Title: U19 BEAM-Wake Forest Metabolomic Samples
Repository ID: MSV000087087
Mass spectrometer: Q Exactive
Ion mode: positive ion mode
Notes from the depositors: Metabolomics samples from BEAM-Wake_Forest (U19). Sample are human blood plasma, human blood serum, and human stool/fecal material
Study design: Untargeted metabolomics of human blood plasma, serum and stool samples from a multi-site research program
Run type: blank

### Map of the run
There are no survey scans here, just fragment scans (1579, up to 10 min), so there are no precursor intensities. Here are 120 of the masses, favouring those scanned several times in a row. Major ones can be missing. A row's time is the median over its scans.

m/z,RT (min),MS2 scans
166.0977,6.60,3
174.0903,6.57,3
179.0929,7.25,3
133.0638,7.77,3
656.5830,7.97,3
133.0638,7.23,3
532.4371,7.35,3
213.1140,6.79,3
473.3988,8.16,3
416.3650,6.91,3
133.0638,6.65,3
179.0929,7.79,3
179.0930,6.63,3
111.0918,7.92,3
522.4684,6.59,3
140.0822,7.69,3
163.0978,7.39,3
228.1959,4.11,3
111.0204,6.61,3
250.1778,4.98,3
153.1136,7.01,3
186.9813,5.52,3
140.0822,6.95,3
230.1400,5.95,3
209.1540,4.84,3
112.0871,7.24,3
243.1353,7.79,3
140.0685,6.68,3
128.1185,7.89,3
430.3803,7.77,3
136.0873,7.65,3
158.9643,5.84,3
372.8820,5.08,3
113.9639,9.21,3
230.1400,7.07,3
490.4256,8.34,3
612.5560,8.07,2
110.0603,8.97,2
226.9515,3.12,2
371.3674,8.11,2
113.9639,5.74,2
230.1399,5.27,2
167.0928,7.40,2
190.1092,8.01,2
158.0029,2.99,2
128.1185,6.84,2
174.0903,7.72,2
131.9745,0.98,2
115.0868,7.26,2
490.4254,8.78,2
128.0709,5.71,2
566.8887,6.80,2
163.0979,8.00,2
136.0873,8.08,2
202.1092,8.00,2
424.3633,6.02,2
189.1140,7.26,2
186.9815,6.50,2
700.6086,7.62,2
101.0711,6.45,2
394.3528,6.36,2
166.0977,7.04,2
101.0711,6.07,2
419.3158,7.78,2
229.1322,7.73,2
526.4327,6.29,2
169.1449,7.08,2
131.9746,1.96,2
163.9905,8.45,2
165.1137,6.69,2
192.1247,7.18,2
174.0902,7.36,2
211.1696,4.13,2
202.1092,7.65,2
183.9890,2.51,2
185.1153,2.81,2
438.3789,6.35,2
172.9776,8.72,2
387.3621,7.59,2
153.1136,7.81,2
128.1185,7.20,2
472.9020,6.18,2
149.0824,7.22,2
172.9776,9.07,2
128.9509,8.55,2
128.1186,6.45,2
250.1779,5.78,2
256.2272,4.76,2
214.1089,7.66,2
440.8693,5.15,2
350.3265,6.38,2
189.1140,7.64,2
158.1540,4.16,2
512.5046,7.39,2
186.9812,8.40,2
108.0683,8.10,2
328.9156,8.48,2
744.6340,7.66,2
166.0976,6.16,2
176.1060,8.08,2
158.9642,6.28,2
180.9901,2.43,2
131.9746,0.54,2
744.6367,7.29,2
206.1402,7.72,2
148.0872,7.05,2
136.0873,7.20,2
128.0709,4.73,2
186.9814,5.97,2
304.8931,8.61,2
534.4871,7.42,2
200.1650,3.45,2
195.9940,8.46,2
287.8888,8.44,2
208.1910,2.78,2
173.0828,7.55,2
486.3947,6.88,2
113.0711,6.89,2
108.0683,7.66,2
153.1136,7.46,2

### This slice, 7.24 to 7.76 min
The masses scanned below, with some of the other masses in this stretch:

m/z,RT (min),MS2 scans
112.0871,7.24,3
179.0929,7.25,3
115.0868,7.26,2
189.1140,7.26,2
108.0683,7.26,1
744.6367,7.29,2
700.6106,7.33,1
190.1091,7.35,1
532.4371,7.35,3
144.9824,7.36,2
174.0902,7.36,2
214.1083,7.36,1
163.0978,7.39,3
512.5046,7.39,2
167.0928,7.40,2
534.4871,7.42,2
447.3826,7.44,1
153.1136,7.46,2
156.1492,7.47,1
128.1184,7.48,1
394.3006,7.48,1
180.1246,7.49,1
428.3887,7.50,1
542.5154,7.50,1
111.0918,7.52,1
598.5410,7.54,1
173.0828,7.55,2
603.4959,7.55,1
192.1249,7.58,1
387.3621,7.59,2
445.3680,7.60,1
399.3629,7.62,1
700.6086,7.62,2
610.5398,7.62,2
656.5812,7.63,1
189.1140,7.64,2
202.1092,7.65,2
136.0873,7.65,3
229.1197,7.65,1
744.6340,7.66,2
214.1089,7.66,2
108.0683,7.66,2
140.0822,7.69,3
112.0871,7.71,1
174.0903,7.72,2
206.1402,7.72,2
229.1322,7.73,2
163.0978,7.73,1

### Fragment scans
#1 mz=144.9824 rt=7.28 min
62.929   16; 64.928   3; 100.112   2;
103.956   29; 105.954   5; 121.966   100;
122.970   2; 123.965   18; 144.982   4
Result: Likely inorganic or metal-containing ion. Estimated probability 0.80.

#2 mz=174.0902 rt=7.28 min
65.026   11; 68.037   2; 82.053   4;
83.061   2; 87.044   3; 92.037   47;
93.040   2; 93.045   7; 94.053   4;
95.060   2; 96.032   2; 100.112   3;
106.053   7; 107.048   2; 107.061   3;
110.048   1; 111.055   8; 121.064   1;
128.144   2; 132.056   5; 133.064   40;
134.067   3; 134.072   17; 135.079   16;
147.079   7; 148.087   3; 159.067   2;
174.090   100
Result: Mass differences fit HCN to 147.079. Fragments with one fitting formula: 134.072 C7H8N3+, 132.056 C7H6N3+, 107.061 C6H7N2+, 100.112 C6H14N+. No confident formula. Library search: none.

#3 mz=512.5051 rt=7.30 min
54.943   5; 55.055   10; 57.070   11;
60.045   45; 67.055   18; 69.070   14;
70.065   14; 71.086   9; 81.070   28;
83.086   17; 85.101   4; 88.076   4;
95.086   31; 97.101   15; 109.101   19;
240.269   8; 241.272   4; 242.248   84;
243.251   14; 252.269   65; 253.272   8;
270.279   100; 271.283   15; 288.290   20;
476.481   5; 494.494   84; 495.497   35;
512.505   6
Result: Ion C32H66NO3+, likely [M+H]+ of C32H65NO3; structure open. Estimated probability 0.95.
Fragment ions:
  55.055 C4H7+
  57.070 C4H9+
  60.045 C2H6NO+
  67.055 C5H7+
  69.070 C5H9+
  70.065 C4H8N+
  71.086 C5H11+
  81.070 C6H9+
  83.086 C6H11+
  85.101 C6H13+
  95.086 C7H11+
  97.101 C7H13+
  109.101 C8H13+
  240.269 C16H34N+
  242.248 C15H32NO+
  252.269 C17H34N+
  270.279 C17H36NO+
  288.290 C17H38NO2+
  494.494 C32H64NO2+ loss of H2O
  512.505 precursor

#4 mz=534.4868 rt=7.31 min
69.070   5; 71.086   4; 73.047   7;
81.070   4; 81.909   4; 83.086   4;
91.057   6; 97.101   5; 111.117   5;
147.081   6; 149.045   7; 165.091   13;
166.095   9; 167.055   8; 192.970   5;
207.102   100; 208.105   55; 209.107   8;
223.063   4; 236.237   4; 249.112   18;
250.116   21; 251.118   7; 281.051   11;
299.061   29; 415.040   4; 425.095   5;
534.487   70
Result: Appears at about the same time as scan 3, and together they fit one molecule, C32H65NO3, as [M+H]+ there and [M+Na]+ here. Without that clue: Fragments with one fitting formula: 165.091 C10H13O2+, 149.045 C5H9O5+, 97.101 C7H13+. No confident formula. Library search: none.

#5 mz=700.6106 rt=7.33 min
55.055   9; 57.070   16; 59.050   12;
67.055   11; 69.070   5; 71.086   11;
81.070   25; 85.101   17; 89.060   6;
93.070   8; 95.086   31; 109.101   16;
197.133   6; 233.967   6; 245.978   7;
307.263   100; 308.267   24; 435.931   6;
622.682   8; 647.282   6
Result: Fragments with one fitting formula: 109.101 C8H13+, 95.086 C7H11+, 93.070 C7H9+, 89.060 C4H9O2+, 85.101 C6H13+, 81.070 C6H9+, 71.086 C5H11+, 67.055 C5H7+, 59.050 C3H7O+, 57.070 C4H9+. Candidate ion formulas, none certain: C41H82NO7+, score 0.23. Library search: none.

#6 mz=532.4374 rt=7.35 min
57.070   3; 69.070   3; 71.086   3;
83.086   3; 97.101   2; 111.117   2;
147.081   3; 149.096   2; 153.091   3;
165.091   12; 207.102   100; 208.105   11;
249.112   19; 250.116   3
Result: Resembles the [M+NH4]+ spectrum of alpha-TOCHOPHERYL ACETATE (CC(=O)Oc1c(C)c(C)c2c(c1C)CCC(C)(CCCC(C)CCCC(C)CCCC(C)C)O2, m/z 490.4255); the precursor differs by +C2H2O. That gives C33H54O4 ([M+NH4]+). The formula is firmer than the structure.
Fragment ions:
  57.070 C4H9+
  69.070 C5H9+
  71.086 C5H11+
  83.086 C6H11+
  97.101 C7H13+
  111.117 C8H15+
  147.081 C10H11O+
  149.096 C10H13O+
  153.091 C9H13O2+
  165.091 C10H13O2+
  207.102 C12H15O3+
  249.112 C14H17O4+

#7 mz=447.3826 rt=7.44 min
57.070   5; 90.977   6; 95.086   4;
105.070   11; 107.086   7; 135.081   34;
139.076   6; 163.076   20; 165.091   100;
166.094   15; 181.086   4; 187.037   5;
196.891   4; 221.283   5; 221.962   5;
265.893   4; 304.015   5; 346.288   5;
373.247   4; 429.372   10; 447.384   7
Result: Ion formula C29H51O3+; adduct and structure open. Estimated probability 1.00.
Fragment ions:
  57.070 C4H9+
  95.086 C7H11+
  105.070 C8H9+
  107.086 C8H11+
  135.081 C9H11O+
  139.076 C8H11O2+
  163.076 C10H11O2+
  165.091 C10H13O2+
  181.086 C10H13O3+
  429.372 C29H49O2+ loss of H2O
  447.384 precursor

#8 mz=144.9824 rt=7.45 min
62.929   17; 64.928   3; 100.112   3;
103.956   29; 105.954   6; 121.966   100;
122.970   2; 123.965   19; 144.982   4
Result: Likely inorganic or metal-containing ion. Estimated probability 0.80.

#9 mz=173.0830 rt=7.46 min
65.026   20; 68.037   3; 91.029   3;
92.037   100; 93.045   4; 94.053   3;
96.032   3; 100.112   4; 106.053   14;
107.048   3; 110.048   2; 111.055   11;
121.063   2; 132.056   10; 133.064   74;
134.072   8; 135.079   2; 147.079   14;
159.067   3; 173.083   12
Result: Fragments with one fitting formula: 132.056 C7H6N3+. No confident formula. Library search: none.

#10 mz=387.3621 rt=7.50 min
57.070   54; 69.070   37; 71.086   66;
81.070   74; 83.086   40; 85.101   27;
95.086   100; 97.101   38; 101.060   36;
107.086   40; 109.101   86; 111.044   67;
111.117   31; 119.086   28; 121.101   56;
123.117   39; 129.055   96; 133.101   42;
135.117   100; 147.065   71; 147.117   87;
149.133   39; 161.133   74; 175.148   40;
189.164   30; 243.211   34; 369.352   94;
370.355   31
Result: Ion formula C27H47O+; adduct and structure open. Estimated probability 1.00.
Fragment ions:
  57.070 C4H9+
  69.070 C5H9+
  71.086 C5H11+
  81.070 C6H9+
  83.086 C6H11+
  85.101 C6H13+
  95.086 C7H11+
  97.101 C7H13+
  107.086 C8H11+
  109.101 C8H13+
  111.117 C8H15+
  119.086 C9H11+
  121.101 C9H13+
  123.117 C9H15+
  133.101 C10H13+
  135.117 C10H15+
  147.117 C11H15+
  149.133 C11H17+
  161.133 C12H17+
  175.148 C13H19+
  189.164 C14H21+
  243.211 C18H27+
  369.352 C27H45+ loss of H2O

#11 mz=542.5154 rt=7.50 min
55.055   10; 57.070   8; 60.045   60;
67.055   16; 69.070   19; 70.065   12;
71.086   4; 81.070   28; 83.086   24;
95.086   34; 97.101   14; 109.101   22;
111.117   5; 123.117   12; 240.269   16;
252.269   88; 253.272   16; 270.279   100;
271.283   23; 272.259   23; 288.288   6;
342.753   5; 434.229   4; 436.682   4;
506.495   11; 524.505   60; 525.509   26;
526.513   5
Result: Ion C33H68NO4+, likely [M+H]+ of C33H67NO4; structure open. Estimated probability 0.98.
Fragment ions:
  55.055 C4H7+
  57.070 C4H9+
  60.045 C2H6NO+
  67.055 C5H7+
  69.070 C5H9+
  70.065 C4H8N+
  81.070 C6H9+
  83.086 C6H11+
  95.086 C7H11+
  97.101 C7H13+
  109.101 C8H13+
  111.117 C8H15+
  123.117 C9H15+
  240.269 C16H34N+
  252.269 C17H34N+
  270.279 C17H36NO+
  272.259 C16H34NO2+
  506.495 C33H64NO2+ loss of 2 H2O
  524.505 C33H66NO3+ loss of H2O

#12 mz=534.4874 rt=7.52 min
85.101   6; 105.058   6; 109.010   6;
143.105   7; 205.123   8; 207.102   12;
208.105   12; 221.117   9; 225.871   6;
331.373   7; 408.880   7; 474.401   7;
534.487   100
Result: This mass peaks at the same time as that of scan 3, and together they fit one molecule, C32H65NO3, as [M+H]+ there and [M+Na]+ here. So this ion is probably C32H65NNaO3+.

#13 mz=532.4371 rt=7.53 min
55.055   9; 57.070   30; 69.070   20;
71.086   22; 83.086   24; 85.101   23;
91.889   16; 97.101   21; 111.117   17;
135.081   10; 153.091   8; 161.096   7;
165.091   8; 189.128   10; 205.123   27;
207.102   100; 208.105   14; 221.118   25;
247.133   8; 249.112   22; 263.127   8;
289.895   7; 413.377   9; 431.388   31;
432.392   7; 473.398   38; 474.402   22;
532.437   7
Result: Tentatively CC(=O)Oc1c(C)c(C)c(OC(C)=O)c(CC=C(C)CCCC(C)CCCC(C)CCCC(C)C)c1C or a related isomer (C33H54O4, [M+NH4]+). Estimated probability 0.55.
Fragment ions:
  55.055 C4H7+
  57.070 C4H9+
  69.070 C5H9+
  71.086 C5H11+
  83.086 C6H11+
  85.101 C6H13+
  97.101 C7H13+
  111.117 C8H15+
  135.081 C9H11O+
  153.091 C9H13O2+
  161.096 C11H13O+
  165.091 C10H13O2+
  189.128 C13H17O+
  205.123 C13H17O2+
  207.102 C12H15O3+
  221.118 C13H17O3+
  247.133 C15H19O3+
  249.112 C14H17O4+
  263.127 C15H19O4+
  431.388 C29H51O2+
  473.398 C31H53O3+ loss of C2H5NO
  532.437 precursor

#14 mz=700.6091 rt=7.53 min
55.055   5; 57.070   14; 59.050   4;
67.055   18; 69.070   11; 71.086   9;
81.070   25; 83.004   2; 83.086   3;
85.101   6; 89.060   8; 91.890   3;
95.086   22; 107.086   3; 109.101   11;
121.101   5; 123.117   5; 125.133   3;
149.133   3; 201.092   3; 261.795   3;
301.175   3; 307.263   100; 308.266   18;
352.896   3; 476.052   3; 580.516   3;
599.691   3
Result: Precursor ion composition C41H82NO7+; no structure assigned.
Fragment ions:
  55.055 C4H7+
  57.070 C4H9+
  59.050 C3H7O+
  67.055 C5H7+
  69.070 C5H9+
  71.086 C5H11+
  81.070 C6H9+
  85.101 C6H13+
  95.086 C7H11+
  109.101 C8H13+
  121.101 C9H13+
  123.117 C9H15+
  307.263 C20H35O2+

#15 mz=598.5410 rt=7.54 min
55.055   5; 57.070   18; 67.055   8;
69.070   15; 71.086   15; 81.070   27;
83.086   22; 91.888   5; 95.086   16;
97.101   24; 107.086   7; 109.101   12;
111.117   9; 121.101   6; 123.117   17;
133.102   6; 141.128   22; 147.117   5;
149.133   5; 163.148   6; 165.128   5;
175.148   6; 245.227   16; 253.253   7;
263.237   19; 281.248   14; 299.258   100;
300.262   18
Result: Ion C36H72NO5+, likely [M+NH4]+ of C36H68O5; structure open. Estimated probability 0.87.
Fragment ions:
  55.055 C4H7+
  57.070 C4H9+
  67.055 C5H7+
  69.070 C5H9+
  71.086 C5H11+
  81.070 C6H9+
  83.086 C6H11+
  95.086 C7H11+
  97.101 C7H13+
  107.086 C8H11+
  109.101 C8H13+
  111.117 C8H15+
  121.101 C9H13+
  123.117 C9H15+
  133.102 C10H13+
  141.128 C9H17O+
  147.117 C11H15+
  149.133 C11H17+
  163.148 C12H19+
  165.128 C11H17O+
  175.148 C13H19+
  245.227 C18H29+
  253.253 C17H33O+
  263.237 C18H31O+
  281.248 C18H33O2+
  299.258 C18H35O3+

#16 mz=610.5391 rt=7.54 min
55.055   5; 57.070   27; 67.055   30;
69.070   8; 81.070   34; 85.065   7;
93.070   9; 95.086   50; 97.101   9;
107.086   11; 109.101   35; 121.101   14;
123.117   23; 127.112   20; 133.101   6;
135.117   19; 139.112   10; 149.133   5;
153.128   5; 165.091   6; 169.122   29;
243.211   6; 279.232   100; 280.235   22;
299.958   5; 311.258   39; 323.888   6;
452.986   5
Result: Fragments with one fitting formula: 169.122 C10H17O2+, 165.091 C10H13O2+, 149.133 C11H17+, 139.112 C9H15O+, 135.117 C10H15+, 133.101 C10H13+, 127.112 C8H15O+, 123.117 C9H15+, 121.101 C9H13+, 109.101 C8H13+, 107.086 C8H11+, 97.101 C7H13+, 95.086 C7H11+, 93.070 C7H9+, 85.065 C5H9O+, 81.070 C6H9+, 69.070 C5H9+, 67.055 C5H7+, 57.070 C4H9+. Candidate ion formulas, none certain: C37H72NO5+, score 0.46. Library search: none.

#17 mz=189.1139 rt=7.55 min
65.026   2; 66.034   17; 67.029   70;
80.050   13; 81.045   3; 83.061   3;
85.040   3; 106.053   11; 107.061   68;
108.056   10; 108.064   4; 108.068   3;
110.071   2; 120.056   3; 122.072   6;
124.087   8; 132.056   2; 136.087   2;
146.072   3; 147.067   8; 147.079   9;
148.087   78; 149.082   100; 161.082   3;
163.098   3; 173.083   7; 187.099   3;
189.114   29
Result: Best ion formula, uncertain: C10H13N4+. Estimated probability 0.69.
Fragment ions:
  66.034 C4H4N+
  67.029 C3H3N2+
  80.050 C5H6N+
  106.053 C6H6N2+•
  107.061 C6H7N2+ loss of C4H6N2
  108.056 C5H6N3+ loss of C5H7N
  122.072 C6H8N3+ loss of C4H5N
  124.087 C6H10N3+ loss of C4H3N
  147.067 C7H7N4+ loss of C3H6
  148.087 C8H10N3+ loss of C2H3N
  149.082 C7H9N4+ loss of C3H4
  173.083 C9H9N4+ loss of CH4
  189.114 precursor

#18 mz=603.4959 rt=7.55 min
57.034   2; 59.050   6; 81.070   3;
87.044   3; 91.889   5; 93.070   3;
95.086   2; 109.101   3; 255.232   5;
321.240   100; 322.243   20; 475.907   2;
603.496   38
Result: Comes out with scan 15, and the two masses fit one molecule, C36H68O5, as [M+NH4]+ there and [M+Na]+ here. That would make the ion C36H68NaO5+.
Chance of each structure for C36H68O5 [M+Na]+:
  [(Z,12R)-12-hydroxyoctadec-9-enoyl] 12-hydroxyoctadecanoate, CCCCCCC(O)CC=CCCCCCCCC(=O)OC(=O)CCCCCCCCCCC(O)CCCCCC, p=0.07
  12-[(Z,12R)-12-hydroxyoctadec-9-enoyl]oxyoctadecanoic acid, CCCCCCC(O)CC=CCCCCCCCC(=O)OC(CCCCCC)CCCCCCCCCCC(=O)O, p=0.06
  something else, p=0.87
Fragment ions:
  59.050 C3H7O+
  255.232 C16H31O2+
  321.240 C18H34NaO3+
  603.496 precursor

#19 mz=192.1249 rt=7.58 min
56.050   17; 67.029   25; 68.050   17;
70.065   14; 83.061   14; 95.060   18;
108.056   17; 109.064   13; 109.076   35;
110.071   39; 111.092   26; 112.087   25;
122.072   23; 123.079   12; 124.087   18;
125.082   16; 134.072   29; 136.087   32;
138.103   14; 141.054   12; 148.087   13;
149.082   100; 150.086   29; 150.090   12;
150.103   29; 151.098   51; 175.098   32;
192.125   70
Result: Best ion formula, uncertain: C9H14N5+. Estimated probability 0.88.
Fragment ions:
  56.050 C3H6N+
  67.029 C3H3N2+
  68.050 C4H6N+
  70.065 C4H8N+
  83.061 C4H7N2+
  95.060 C5H7N2+ loss of C4H7N3
  108.056 C5H6N3+ loss of C4H8N2
  109.064 C5H7N3+•
  109.076 C6H9N2+ loss of C3H5N3
  110.071 C5H8N3+ loss of C4H6N2
  111.092 C6H11N2+ loss of C3H3N3
  112.087 C5H10N3+ loss of C4H4N2
  122.072 C6H8N3+ loss of C3H6N2
  123.079 C6H9N3+•
  124.087 C6H10N3+ loss of C3H4N2
  125.082 C5H9N4+ loss of C4H5N
  134.072 C7H8N3+ loss of C2H6N2
  136.087 C7H10N3+ loss of C2H4N2
  138.103 C7H12N3+ loss of C2H2N2
  148.087 C8H10N3+ loss of CH4N2
  149.082 C7H9N4+ loss of C2H5N
  150.090 C7H10N4+•
  150.103 C8H12N3+ loss of CH2N2
  151.098 C7H11N4+ loss of C2H3N
  175.098 C9H11N4+ loss of NH3
  192.125 precursor

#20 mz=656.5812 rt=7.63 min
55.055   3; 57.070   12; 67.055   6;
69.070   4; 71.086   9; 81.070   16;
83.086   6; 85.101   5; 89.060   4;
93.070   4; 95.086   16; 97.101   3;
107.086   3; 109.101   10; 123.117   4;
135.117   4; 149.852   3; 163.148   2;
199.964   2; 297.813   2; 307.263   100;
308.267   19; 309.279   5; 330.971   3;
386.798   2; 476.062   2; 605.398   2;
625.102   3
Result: Fragments with one fitting formula: 109.101 C8H13+, 95.086 C7H11+, 85.101 C6H13+, 83.086 C6H11+, 81.070 C6H9+, 71.086 C5H11+, 67.055 C5H7+, 57.070 C4H9+. Candidate ion formulas, none certain: C39H78NO6+, score 0.48. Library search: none.

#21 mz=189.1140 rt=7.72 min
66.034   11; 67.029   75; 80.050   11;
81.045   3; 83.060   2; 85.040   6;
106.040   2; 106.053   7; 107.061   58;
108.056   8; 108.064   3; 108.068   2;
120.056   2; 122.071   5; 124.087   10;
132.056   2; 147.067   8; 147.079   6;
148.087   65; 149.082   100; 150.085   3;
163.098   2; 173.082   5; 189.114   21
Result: Best ion formula, uncertain: C10H13N4+. This scan alone may not settle the call. Estimated probability 0.77.
Fragment ions:
  66.034 C4H4N+
  67.029 C3H3N2+
  80.050 C5H6N+
  107.061 C6H7N2+ loss of C4H6N2
  108.056 C5H6N3+ loss of C5H7N
  122.071 C6H8N3+ loss of C4H5N
  124.087 C6H10N3+ loss of C4H3N
  147.067 C7H7N4+ loss of C3H6
  148.087 C8H10N3+ loss of C2H3N
  149.082 C7H9N4+ loss of C3H4
  173.082 C9H9N4+ loss of CH4
  189.114 precursor

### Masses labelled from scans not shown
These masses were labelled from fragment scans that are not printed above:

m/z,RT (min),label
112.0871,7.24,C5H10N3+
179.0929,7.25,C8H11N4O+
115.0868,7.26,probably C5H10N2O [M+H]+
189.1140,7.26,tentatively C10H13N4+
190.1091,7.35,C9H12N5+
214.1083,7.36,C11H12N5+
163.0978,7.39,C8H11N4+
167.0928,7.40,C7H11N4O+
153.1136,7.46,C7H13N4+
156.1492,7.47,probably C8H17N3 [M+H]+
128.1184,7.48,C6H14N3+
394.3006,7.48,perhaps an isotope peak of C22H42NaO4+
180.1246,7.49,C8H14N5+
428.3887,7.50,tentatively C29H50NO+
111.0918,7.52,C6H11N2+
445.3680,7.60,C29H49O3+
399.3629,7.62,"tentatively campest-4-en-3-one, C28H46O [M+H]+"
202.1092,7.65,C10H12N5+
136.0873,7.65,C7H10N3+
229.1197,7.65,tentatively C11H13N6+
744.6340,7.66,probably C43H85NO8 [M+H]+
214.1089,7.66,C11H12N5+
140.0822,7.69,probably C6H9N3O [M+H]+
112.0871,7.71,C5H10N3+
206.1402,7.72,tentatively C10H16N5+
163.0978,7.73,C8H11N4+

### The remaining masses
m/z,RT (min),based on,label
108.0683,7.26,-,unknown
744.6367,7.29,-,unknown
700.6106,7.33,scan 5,unknown
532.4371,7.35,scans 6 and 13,"tentatively CC(=O)Oc1c(C)c(C)c(OC(C)=O)c(CC=C(C)CCCC(C)CCCC(C)CCCC(C)C)c1C or an isomer, C33H54O4 [M+NH4]+"
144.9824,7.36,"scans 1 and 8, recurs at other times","probably an inorganic or metal-containing ion (perhaps background, or a peak's tail)"
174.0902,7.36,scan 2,unknown
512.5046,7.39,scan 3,probably C32H65NO3 [M+H]+
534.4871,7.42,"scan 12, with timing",probably [M+Na]+ of the molecule that gives 512.5046 (C32H65NO3)
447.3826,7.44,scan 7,C29H51O3+
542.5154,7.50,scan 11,probably C33H67NO4 [M+H]+
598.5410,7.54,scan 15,probably C36H68O5 [M+NH4]+
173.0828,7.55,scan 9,unknown
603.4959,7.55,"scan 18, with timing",probably [M+Na]+ of the molecule that gives 598.5410 (C36H68O5)
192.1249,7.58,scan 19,tentatively C9H14N5+
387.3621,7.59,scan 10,C27H47O+
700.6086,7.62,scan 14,C41H82NO7+
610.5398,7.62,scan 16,unknown
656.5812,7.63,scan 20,unknown
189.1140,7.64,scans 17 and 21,tentatively C10H13N4+
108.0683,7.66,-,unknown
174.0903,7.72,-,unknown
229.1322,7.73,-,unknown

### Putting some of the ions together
- At 7.39 min, 2 masses probably come from one molecule, C32H65NO3: 512.5046 [M+H]+ and 534.4871 [M+Na]+.
- At 7.54 min, 2 masses probably come from one molecule, C36H68O5: 598.5410 [M+NH4]+ and 603.4959 [M+Na]+.